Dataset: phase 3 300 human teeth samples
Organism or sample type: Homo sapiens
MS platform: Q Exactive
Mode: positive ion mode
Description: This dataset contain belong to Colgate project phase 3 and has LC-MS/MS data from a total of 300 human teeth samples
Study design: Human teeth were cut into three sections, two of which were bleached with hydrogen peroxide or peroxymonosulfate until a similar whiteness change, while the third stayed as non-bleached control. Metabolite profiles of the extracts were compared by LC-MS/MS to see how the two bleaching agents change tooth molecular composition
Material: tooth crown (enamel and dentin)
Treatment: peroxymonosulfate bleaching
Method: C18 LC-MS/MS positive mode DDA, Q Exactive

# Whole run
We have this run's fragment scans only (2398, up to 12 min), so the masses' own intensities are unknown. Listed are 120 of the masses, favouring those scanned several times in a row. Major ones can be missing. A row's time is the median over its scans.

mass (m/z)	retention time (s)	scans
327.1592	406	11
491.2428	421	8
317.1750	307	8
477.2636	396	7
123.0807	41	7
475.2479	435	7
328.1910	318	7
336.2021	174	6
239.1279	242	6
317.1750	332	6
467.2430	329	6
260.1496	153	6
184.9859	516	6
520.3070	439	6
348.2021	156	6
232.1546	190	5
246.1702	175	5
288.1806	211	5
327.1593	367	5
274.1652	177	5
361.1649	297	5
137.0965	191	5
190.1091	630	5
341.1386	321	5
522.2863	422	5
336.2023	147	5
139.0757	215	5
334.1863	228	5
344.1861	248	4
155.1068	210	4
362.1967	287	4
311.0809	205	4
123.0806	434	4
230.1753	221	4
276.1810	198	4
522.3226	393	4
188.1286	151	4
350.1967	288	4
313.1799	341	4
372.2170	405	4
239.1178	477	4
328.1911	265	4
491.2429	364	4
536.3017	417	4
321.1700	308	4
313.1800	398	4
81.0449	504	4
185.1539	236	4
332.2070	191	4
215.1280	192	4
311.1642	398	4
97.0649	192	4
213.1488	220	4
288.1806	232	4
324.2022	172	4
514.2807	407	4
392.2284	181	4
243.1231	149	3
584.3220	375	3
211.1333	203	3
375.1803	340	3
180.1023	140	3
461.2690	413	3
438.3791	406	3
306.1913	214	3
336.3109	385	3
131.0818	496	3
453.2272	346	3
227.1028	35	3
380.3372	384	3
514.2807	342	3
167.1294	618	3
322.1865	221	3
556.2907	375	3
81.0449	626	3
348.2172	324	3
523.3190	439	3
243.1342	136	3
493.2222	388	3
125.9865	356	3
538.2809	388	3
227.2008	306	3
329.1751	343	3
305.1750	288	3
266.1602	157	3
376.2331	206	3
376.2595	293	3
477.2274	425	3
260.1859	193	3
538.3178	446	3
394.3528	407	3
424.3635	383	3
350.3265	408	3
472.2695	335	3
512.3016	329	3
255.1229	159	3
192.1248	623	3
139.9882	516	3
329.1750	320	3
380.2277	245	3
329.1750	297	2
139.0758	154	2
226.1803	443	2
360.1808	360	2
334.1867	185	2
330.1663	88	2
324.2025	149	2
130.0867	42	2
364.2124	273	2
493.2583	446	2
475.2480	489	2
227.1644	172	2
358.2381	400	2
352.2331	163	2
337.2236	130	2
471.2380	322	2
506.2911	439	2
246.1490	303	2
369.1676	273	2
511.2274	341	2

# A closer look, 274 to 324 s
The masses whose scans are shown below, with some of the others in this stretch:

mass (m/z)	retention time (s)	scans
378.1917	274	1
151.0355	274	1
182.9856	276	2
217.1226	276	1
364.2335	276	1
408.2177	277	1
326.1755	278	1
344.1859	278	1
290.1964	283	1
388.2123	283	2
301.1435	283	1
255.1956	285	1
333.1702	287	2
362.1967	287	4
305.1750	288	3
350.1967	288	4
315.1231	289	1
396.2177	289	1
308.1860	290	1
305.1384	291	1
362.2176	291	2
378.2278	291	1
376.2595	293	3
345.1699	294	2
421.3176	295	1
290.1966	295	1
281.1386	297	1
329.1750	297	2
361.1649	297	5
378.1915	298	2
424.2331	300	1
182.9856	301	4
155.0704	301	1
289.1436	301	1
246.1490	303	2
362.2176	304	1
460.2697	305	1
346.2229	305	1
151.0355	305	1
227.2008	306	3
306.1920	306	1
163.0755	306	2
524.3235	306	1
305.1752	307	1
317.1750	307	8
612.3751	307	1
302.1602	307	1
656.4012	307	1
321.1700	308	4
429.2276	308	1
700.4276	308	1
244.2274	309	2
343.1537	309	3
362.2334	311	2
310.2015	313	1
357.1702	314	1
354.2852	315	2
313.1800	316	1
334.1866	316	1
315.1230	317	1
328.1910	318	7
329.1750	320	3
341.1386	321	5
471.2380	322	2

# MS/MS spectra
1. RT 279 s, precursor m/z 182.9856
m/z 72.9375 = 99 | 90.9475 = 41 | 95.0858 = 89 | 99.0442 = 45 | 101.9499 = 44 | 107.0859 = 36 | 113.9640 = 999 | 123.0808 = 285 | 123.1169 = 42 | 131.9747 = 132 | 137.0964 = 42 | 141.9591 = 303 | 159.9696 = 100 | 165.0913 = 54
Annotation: Reads as inorganic or metal-containing ion.

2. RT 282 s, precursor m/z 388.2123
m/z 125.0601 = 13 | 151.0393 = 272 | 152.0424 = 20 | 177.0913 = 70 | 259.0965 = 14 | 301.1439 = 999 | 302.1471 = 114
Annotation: Best ion formula, uncertain: C22H30NO5+.
Assigned peaks:
- 301.1439 C18H21O4+ (C4H9NO lost)
- 177.0913 C11H13O2+
- 151.0393 C8H7O3+

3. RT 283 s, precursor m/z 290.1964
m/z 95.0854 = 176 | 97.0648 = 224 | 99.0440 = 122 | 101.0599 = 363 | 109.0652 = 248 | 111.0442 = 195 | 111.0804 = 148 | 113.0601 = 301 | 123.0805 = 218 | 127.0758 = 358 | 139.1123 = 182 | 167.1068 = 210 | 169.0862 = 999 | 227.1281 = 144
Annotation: Ion C14H28NO5+, likely [M+NH4]+ of C14H24O5; structure open.
Assigned peaks:
- 227.1281 C12H19O4+
- 139.1123 C9H15O+
- 127.0758 C7H11O2+
- 113.0601 C6H9O2+
- 111.0804 C7H11O+
- 111.0442 C6H7O2+
- 109.0652 C7H9O+
- 101.0599 C5H9O2+
- 99.0440 C5H7O2+
- 97.0648 C6H9O+
- 95.0854 C7H11+

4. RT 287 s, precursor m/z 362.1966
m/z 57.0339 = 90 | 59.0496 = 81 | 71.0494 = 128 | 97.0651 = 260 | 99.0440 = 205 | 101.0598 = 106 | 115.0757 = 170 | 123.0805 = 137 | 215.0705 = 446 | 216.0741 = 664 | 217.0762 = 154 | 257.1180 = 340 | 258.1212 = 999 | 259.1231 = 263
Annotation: Composition C20H28NO5+; not identified further. A better scan would help confirm this. Some main peaks are unassigned, so the spectrum may be mixed.

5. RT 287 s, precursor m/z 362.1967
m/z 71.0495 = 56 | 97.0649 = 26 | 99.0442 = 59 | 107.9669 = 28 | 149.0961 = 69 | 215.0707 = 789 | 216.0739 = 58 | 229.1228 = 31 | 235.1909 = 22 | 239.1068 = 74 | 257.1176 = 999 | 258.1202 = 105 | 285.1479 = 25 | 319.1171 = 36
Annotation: Ion C20H28NO5+, likely [M+NH4]+ of C20H24O5; structure open.
Candidates for C20H24O5 [M+NH4]+, with the chance of each:
- CC(C)=CCC(OC(=O)C(C)C)c1coc(-c2cc(O)ccc2O)c1: 10%
- something else: 90%
Assigned peaks:
- 257.1176 C16H17O3+
- 215.0707 C13H11O3+
- 149.0961 C10H13O+
- 99.0442 C5H7O2+
- 71.0495 C4H7O+

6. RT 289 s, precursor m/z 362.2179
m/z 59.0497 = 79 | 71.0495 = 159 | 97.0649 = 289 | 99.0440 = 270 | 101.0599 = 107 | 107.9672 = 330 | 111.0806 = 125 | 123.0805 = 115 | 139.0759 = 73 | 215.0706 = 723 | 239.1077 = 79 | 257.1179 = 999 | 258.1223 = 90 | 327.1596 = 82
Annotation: Composition C17H32NO7+; not identified further. A better scan would help confirm this. Some main peaks are unassigned, so the spectrum may be mixed.

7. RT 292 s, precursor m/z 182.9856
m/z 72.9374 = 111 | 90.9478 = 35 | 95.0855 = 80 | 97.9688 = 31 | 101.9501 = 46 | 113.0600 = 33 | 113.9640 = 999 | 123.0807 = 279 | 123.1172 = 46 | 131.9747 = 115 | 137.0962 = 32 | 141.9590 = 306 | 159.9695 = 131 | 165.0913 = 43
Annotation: Reads as inorganic or metal-containing ion.

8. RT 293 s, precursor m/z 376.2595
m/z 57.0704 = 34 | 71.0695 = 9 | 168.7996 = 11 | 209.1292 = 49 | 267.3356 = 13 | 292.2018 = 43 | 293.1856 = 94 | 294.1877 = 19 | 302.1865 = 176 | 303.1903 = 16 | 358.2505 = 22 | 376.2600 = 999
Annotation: Likely CC(C)(C)C(=O)Nc1cc(NC(=O)C(C)(C)C)cc(NC(=O)C(C)(C)C)c1 (C21H33N3O3, [M+H]+). Class: Benzene and substituted derivatives.
Candidates for C21H33N3O3 [M+H]+, with the chance of each:
- CC(C)(C)C(=O)Nc1cc(NC(=O)C(C)(C)C)cc(NC(=O)C(C)(C)C)c1: 76%
- something else: 24%
Assigned peaks:
- 376.2600 C21H34N3O3+ (precursor)
- 358.2505 C21H32N3O2+ (H2O lost)
- 302.1865 C17H24N3O2+ (C4H10O lost)
- 293.1856 C16H25N2O3+ (C5H9N lost)
- 292.2018 C16H26N3O2+ (*Nc1cc(NC(=O)C(C)(C)C)cc(NC(=O)C(C)(C)C)c1)
- 209.1292 C11H17N2O2+
- 57.0704 C4H9+ (*C(C)(C)C)

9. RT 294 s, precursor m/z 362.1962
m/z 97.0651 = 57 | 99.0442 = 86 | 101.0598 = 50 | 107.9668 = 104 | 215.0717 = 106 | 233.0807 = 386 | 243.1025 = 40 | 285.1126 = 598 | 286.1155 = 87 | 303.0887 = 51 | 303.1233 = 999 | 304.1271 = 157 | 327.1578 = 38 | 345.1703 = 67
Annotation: Best ion formula, uncertain: C20H28NO5+.
Assigned peaks:
- 345.1703 C20H25O5+ (NH3 lost)
- 303.1233 C17H19O5+ (C3H9N lost)
- 285.1126 C17H17O4+
- 233.0807 C13H13O4+
- 215.0717 C13H11O3+
- 101.0598 C5H9O2+
- 99.0442 C5H7O2+
- 97.0651 C6H9O+

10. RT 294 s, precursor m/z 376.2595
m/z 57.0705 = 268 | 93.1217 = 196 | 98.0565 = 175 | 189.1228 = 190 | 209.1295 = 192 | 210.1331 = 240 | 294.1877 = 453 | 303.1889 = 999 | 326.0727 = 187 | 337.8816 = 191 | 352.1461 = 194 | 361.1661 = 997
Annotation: Composition C21H34N3O3+; not identified further. A better scan would help confirm this. Some main peaks are unassigned, so the spectrum may be mixed.

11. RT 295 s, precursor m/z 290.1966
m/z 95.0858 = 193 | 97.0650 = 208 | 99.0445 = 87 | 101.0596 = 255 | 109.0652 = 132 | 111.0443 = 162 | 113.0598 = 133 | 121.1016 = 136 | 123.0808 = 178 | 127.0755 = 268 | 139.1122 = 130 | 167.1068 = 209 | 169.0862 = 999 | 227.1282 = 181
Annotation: Ion C14H28NO5+, likely [M+NH4]+ of C14H24O5; structure open.
Assigned peaks:
- 227.1282 C12H19O4+
- 139.1122 C9H15O+
- 127.0755 C7H11O2+
- 121.1016 C9H13+
- 113.0598 C6H9O2+
- 111.0443 C6H7O2+
- 109.0652 C7H9O+
- 101.0596 C5H9O2+
- 99.0445 C5H7O2+
- 97.0650 C6H9O+
- 95.0858 C7H11+

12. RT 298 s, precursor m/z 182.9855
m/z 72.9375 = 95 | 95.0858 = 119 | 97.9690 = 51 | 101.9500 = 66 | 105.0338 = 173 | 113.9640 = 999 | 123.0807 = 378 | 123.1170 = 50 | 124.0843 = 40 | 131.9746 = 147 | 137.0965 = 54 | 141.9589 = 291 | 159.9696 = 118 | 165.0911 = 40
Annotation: Probably not a sample metabolite as such: iron adduct ion, FeC5H7N2O2+.

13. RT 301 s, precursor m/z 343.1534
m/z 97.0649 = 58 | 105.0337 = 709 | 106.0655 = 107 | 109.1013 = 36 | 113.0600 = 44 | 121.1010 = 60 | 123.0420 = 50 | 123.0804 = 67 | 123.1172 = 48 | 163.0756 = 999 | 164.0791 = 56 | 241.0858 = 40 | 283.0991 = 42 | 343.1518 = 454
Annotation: Tentatively Di(propylene glycol) dibenzoate, CC(COCC(C)OC(=O)c1ccccc1)OC(=O)c1ccccc1 (C20H22O5, [M+H]+). Class: Benzene and substituted derivatives.
Candidates for C20H22O5 [M+H]+, with the chance of each:
- Di(propylene glycol) dibenzoate, CC(COCC(C)OC(=O)c1ccccc1)OC(=O)c1ccccc1: 59%
- 2-(2-benzoyloxypropoxy)propyl benzoate, CC(COC(=O)c1ccccc1)OCC(C)OC(=O)c1ccccc1: 11%
- 3-(3-benzoyloxypropoxy)propyl benzoate, O=C(OCCCOCCCOC(=O)c1ccccc1)c1ccccc1: 10%
- 2-(1-benzoyloxypropan-2-yloxy)propyl benzoate, CC(COC(=O)c1ccccc1)OC(C)COC(=O)c1ccccc1: 9%
- something else: 11%
Assigned peaks:
- 343.1518 C20H23O5+ (precursor)
- 163.0756 C10H11O2+
- 123.1172 C9H15+
- 121.1010 C9H13+
- 113.0600 C6H9O2+
- 105.0337 C7H5O+
- 97.0649 C6H9O+

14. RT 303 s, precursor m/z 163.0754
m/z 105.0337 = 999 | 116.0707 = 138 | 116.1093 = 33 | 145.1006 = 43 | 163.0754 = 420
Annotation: Ion C10H11O2+, likely [M+H]+ of C10H10O2; structure open.
Candidates for C10H10O2 [M+H]+, with the chance of each:
- Allyl benzoate, C=CCOC(=O)c1ccccc1: 13%
- Benzoylacetone, CC(=O)CC(=O)c1ccccc1: 10%
- 1-(7-methoxycyclohepta-1,3,4,6-tetraen-1-yl)ethanone, COC1=CC=C=CC=C1C(C)=O: 3%
- something else: 74%
Assigned peaks:
- 163.0754 C10H11O2+ (precursor)
- 105.0337 C7H5O+ (C3H6O lost)

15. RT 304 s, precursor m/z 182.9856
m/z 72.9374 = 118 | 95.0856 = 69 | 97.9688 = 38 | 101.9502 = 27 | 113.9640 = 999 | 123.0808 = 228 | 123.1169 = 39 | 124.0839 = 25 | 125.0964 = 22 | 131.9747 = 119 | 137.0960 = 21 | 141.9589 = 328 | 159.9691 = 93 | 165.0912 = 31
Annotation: Reads as inorganic or metal-containing ion.

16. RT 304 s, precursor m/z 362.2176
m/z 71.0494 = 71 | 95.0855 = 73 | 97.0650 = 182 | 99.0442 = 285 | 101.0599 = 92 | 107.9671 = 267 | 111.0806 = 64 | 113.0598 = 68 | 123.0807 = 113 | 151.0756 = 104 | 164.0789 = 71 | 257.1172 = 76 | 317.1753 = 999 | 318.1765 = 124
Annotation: Best ion formula, uncertain: C17H32NO7+. A better scan would help confirm this. Some main peaks are unassigned, so the spectrum may be mixed.

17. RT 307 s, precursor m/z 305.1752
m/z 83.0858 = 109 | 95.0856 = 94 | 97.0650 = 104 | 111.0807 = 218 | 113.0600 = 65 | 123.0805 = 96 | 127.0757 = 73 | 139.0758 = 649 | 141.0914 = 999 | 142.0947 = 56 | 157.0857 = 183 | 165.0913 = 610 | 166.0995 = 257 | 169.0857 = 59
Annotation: Ion C18H25O4+, likely [M+H]+ of C18H24O4; structure open.
Assigned peaks:
- 169.0857 C9H13O3+
- 166.0995 C10H14O2+•
- 165.0913 C10H13O2+
- 157.0857 C8H13O3+
- 141.0914 C8H13O2+
- 139.0758 C8H11O2+
- 127.0757 C7H11O2+
- 113.0600 C6H9O2+
- 111.0807 C7H11O+
- 97.0650 C6H9O+
- 95.0856 C7H11+
- 83.0858 C6H11+

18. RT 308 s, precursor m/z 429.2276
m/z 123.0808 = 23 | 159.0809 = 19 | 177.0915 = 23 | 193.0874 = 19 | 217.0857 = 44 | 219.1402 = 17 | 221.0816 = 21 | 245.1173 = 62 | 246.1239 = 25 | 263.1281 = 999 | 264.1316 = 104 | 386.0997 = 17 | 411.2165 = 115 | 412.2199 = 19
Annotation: Best ion formula, uncertain: C25H33O6+.
Assigned peaks:
- 411.2165 C25H31O5+ (H2O lost)
- 263.1281 C15H19O4+
- 245.1173 C15H17O3+
- 217.0857 C13H13O3+

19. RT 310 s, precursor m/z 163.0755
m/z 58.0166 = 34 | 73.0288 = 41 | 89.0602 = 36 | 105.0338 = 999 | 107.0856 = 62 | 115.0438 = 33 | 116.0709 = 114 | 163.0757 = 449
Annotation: Composition C10H11O2+; not identified further.
Candidates for C10H10O2 [M+H]+, with the chance of each:
- Benzoylacetone, CC(=O)CC(=O)c1ccccc1: 30%
- Allyl benzoate, C=CCOC(=O)c1ccccc1: 10%
- something else: 60%
Assigned peaks:
- 163.0757 C10H11O2+ (precursor)
- 107.0856 C8H11+ (C2O2 lost)
- 105.0338 C7H5O+ (C3H6O lost)
- 73.0288 C3H5O2+ (C7H6 lost)

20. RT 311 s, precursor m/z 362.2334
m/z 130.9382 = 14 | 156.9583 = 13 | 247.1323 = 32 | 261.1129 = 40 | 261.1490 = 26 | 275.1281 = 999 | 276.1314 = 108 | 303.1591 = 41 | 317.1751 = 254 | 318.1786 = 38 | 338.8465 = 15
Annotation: Level 4: C21H32NO4+.
Assigned peaks:
- 317.1751 C19H25O4+ (C2H7N lost)
- 303.1591 C18H23O4+ (C3H9N lost)
- 275.1281 C16H19O4+ (C5H13N lost)
- 261.1129 C15H17O4+

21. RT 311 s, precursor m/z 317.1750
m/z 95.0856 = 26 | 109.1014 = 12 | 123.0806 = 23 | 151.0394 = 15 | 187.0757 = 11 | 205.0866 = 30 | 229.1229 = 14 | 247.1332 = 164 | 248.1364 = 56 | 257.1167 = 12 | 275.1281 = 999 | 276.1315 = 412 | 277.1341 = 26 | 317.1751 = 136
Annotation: Ion C19H25O4+, likely [M+H]+ of C19H24O4; structure open.
Assigned peaks:
- 317.1751 C19H25O4+ (precursor)
- 275.1281 C16H19O4+ (C3H6 lost)
- 247.1332 C15H19O3+ (C4H6O lost)

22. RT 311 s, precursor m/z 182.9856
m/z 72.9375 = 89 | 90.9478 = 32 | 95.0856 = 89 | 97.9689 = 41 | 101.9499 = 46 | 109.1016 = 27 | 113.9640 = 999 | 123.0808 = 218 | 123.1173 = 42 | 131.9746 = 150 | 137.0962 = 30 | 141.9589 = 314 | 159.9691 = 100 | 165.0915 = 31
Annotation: Reads as inorganic or metal-containing ion.

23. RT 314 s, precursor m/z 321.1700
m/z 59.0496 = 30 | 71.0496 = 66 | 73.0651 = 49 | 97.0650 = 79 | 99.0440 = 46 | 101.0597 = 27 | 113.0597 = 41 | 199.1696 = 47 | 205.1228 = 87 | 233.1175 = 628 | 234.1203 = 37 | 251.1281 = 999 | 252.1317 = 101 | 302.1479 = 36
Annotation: Ion C18H25O5+, likely [M+H]+ of C18H24O5; structure open.
Assigned peaks:
- 251.1281 C14H19O4+ (C4H6O lost)
- 233.1175 C14H17O3+ (C4H8O2 lost)
- 205.1228 C13H17O2+
- 113.0597 C6H9O2+
- 99.0440 C5H7O2+
- 97.0650 C6H9O+
- 73.0651 C4H9O+
- 71.0496 C4H7O+

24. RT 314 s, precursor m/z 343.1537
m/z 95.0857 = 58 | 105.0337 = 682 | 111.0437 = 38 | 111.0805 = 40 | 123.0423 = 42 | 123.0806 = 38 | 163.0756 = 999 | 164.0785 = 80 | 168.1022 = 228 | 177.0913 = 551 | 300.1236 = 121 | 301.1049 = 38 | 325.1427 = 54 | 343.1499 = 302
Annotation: Ion C20H23O5+, likely [M+H]+ of C20H22O5; structure open.
Assigned peaks:
- 325.1427 C20H21O4+ (H2O lost)
- 177.0913 C11H13O2+
- 163.0756 C10H11O2+
- 111.0805 C7H11O+
- 105.0337 C7H5O+
- 95.0857 C7H11+

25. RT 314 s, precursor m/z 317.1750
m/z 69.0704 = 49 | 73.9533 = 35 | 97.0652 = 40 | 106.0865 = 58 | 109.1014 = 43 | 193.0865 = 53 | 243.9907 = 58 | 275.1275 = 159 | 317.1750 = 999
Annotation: Composition C19H25O4+; not identified further. A better scan would help confirm this.
Candidates for C19H24O4 [M+H]+, with the chance of each:
- CC1CCCC2(C)C1=C(O)C(=O)c1cc(C(C)C)c(O)c(O)c12: 8%
- CC(C)c1cc2c(oc1=O)C1(C)CCC(=O)C(C)(C)C1CC2=O (in silico): 8%
- something else: 84%
Assigned peaks:
- 317.1750 C19H25O4+ (precursor)
- 275.1275 C16H19O4+ (C3H6 lost)
- 193.0865 C11H13O3+
- 109.1014 C8H13+
- 97.0652 C6H9O+
- 69.0704 C5H9+

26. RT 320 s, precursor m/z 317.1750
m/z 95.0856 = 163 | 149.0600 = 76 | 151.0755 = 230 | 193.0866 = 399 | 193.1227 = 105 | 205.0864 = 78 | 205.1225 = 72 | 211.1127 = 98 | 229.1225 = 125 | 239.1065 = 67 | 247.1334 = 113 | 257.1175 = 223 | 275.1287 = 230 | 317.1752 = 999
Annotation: Composition C19H25O4+; not identified further.
Assigned peaks:
- 317.1752 C19H25O4+ (precursor)
- 275.1287 C16H19O4+ (C3H6 lost)
- 257.1175 C16H17O3+ (C3H8O lost)
- 247.1334 C15H19O3+ (C4H6O lost)
- 239.1065 C16H15O2+
- 229.1225 C15H17O2+ (C4H8O2 lost)
- 211.1127 C15H15O+
- 205.1225 C13H17O2+
- 205.0864 C12H13O3+
- 193.1227 C12H17O2+
- 193.0866 C11H13O3+
- 151.0755 C9H11O2+
- 149.0600 C9H9O2+
- 95.0856 C7H11+

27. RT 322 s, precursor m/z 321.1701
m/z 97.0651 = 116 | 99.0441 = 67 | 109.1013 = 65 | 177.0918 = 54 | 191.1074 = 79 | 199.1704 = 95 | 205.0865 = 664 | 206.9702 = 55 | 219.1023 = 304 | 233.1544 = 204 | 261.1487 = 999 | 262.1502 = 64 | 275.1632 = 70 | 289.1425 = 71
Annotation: Ion C18H25O5+, likely [M+H]+ of C18H24O5; structure open.
Assigned peaks:
- 261.1487 C16H21O3+ (C2H4O2 lost)
- 233.1544 C15H21O2+ (C3H4O3 lost)
- 219.1023 C13H15O3+
- 205.0865 C12H13O3+
- 191.1074 C12H15O2+
- 177.0918 C11H13O2+
- 109.1013 C8H13+
- 99.0441 C5H7O2+
- 97.0651 C6H9O+

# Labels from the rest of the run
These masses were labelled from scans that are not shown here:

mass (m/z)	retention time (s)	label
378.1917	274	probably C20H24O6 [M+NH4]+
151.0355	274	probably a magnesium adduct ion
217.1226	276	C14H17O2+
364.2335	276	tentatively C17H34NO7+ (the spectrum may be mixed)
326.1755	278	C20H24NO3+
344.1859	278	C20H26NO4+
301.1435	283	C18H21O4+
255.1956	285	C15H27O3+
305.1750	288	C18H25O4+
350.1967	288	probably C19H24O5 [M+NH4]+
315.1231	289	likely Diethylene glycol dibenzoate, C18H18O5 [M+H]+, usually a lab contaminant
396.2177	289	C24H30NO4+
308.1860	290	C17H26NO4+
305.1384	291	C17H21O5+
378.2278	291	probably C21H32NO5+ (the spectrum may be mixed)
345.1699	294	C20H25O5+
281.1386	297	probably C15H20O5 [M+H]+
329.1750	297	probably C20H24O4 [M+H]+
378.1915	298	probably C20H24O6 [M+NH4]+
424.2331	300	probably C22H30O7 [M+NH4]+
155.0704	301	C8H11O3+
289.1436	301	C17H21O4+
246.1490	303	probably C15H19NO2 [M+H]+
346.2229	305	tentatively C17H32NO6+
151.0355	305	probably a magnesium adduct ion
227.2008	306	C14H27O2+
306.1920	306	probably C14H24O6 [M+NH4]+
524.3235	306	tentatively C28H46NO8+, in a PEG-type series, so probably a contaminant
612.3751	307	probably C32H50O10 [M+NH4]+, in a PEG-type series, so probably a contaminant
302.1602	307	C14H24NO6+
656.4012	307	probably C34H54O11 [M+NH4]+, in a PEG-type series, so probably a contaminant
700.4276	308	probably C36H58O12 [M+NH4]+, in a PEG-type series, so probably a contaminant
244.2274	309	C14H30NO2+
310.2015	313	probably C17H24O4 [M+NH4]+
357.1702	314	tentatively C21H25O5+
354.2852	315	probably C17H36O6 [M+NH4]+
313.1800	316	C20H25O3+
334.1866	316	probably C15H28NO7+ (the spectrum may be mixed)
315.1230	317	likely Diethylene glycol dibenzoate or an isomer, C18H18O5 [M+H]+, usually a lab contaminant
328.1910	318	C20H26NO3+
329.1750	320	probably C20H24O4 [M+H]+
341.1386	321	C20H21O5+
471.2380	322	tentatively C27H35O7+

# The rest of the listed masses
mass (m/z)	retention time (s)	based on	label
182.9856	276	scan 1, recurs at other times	probably an inorganic or metal-containing ion (perhaps background, or a peak's tail)
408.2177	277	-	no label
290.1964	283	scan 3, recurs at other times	probably C14H24O5 [M+NH4]+ (perhaps background, or a peak's tail)
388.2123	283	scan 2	tentatively C22H30NO5+
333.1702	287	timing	probably [M+H]+ of the molecule that gives 350.1967 (C19H24O5)
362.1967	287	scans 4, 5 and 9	probably C20H24O5 [M+NH4]+
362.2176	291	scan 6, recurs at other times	probably C17H32NO7+ (the spectrum may be mixed) (perhaps background, or a peak's tail)
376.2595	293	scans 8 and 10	likely CC(C)(C)C(=O)Nc1cc(NC(=O)C(C)(C)C)cc(NC(=O)C(C)(C)C)c1, C21H33N3O3 [M+H]+, usually a lab contaminant
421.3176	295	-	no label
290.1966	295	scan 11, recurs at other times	probably C14H24O5 [M+NH4]+ (perhaps background, or a peak's tail)
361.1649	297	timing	probably [M+H]+ of the molecule that gives 378.1915 (C20H24O6)
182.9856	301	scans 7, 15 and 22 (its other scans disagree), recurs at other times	probably an inorganic or metal-containing ion (perhaps background, or a peak's tail)
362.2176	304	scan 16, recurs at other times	tentatively C17H32NO7+ (the spectrum may be mixed) (perhaps background, or a peak's tail)
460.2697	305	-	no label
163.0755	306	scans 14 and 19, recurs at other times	probably C10H10O2 [M+H]+ (perhaps background, or a peak's tail)
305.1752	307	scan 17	probably C18H24O4 [M+H]+
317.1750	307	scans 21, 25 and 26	probably C19H24O4 [M+H]+
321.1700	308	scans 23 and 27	probably C18H24O5 [M+H]+
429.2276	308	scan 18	tentatively C25H33O6+
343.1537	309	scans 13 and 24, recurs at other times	tentatively Di(propylene glycol) dibenzoate, C20H22O5 [M+H]+, usually a lab contaminant (perhaps background, or a peak's tail)
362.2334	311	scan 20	C21H32NO4+

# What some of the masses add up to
- At 288 s, 2 masses probably come from one molecule, C19H24O5: 350.1967 [M+NH4]+ and 333.1702 [M+H]+.
- At 298 s, 2 masses probably come from one molecule, C20H24O6: 378.1915 [M+NH4]+ and 361.1649 [M+H]+.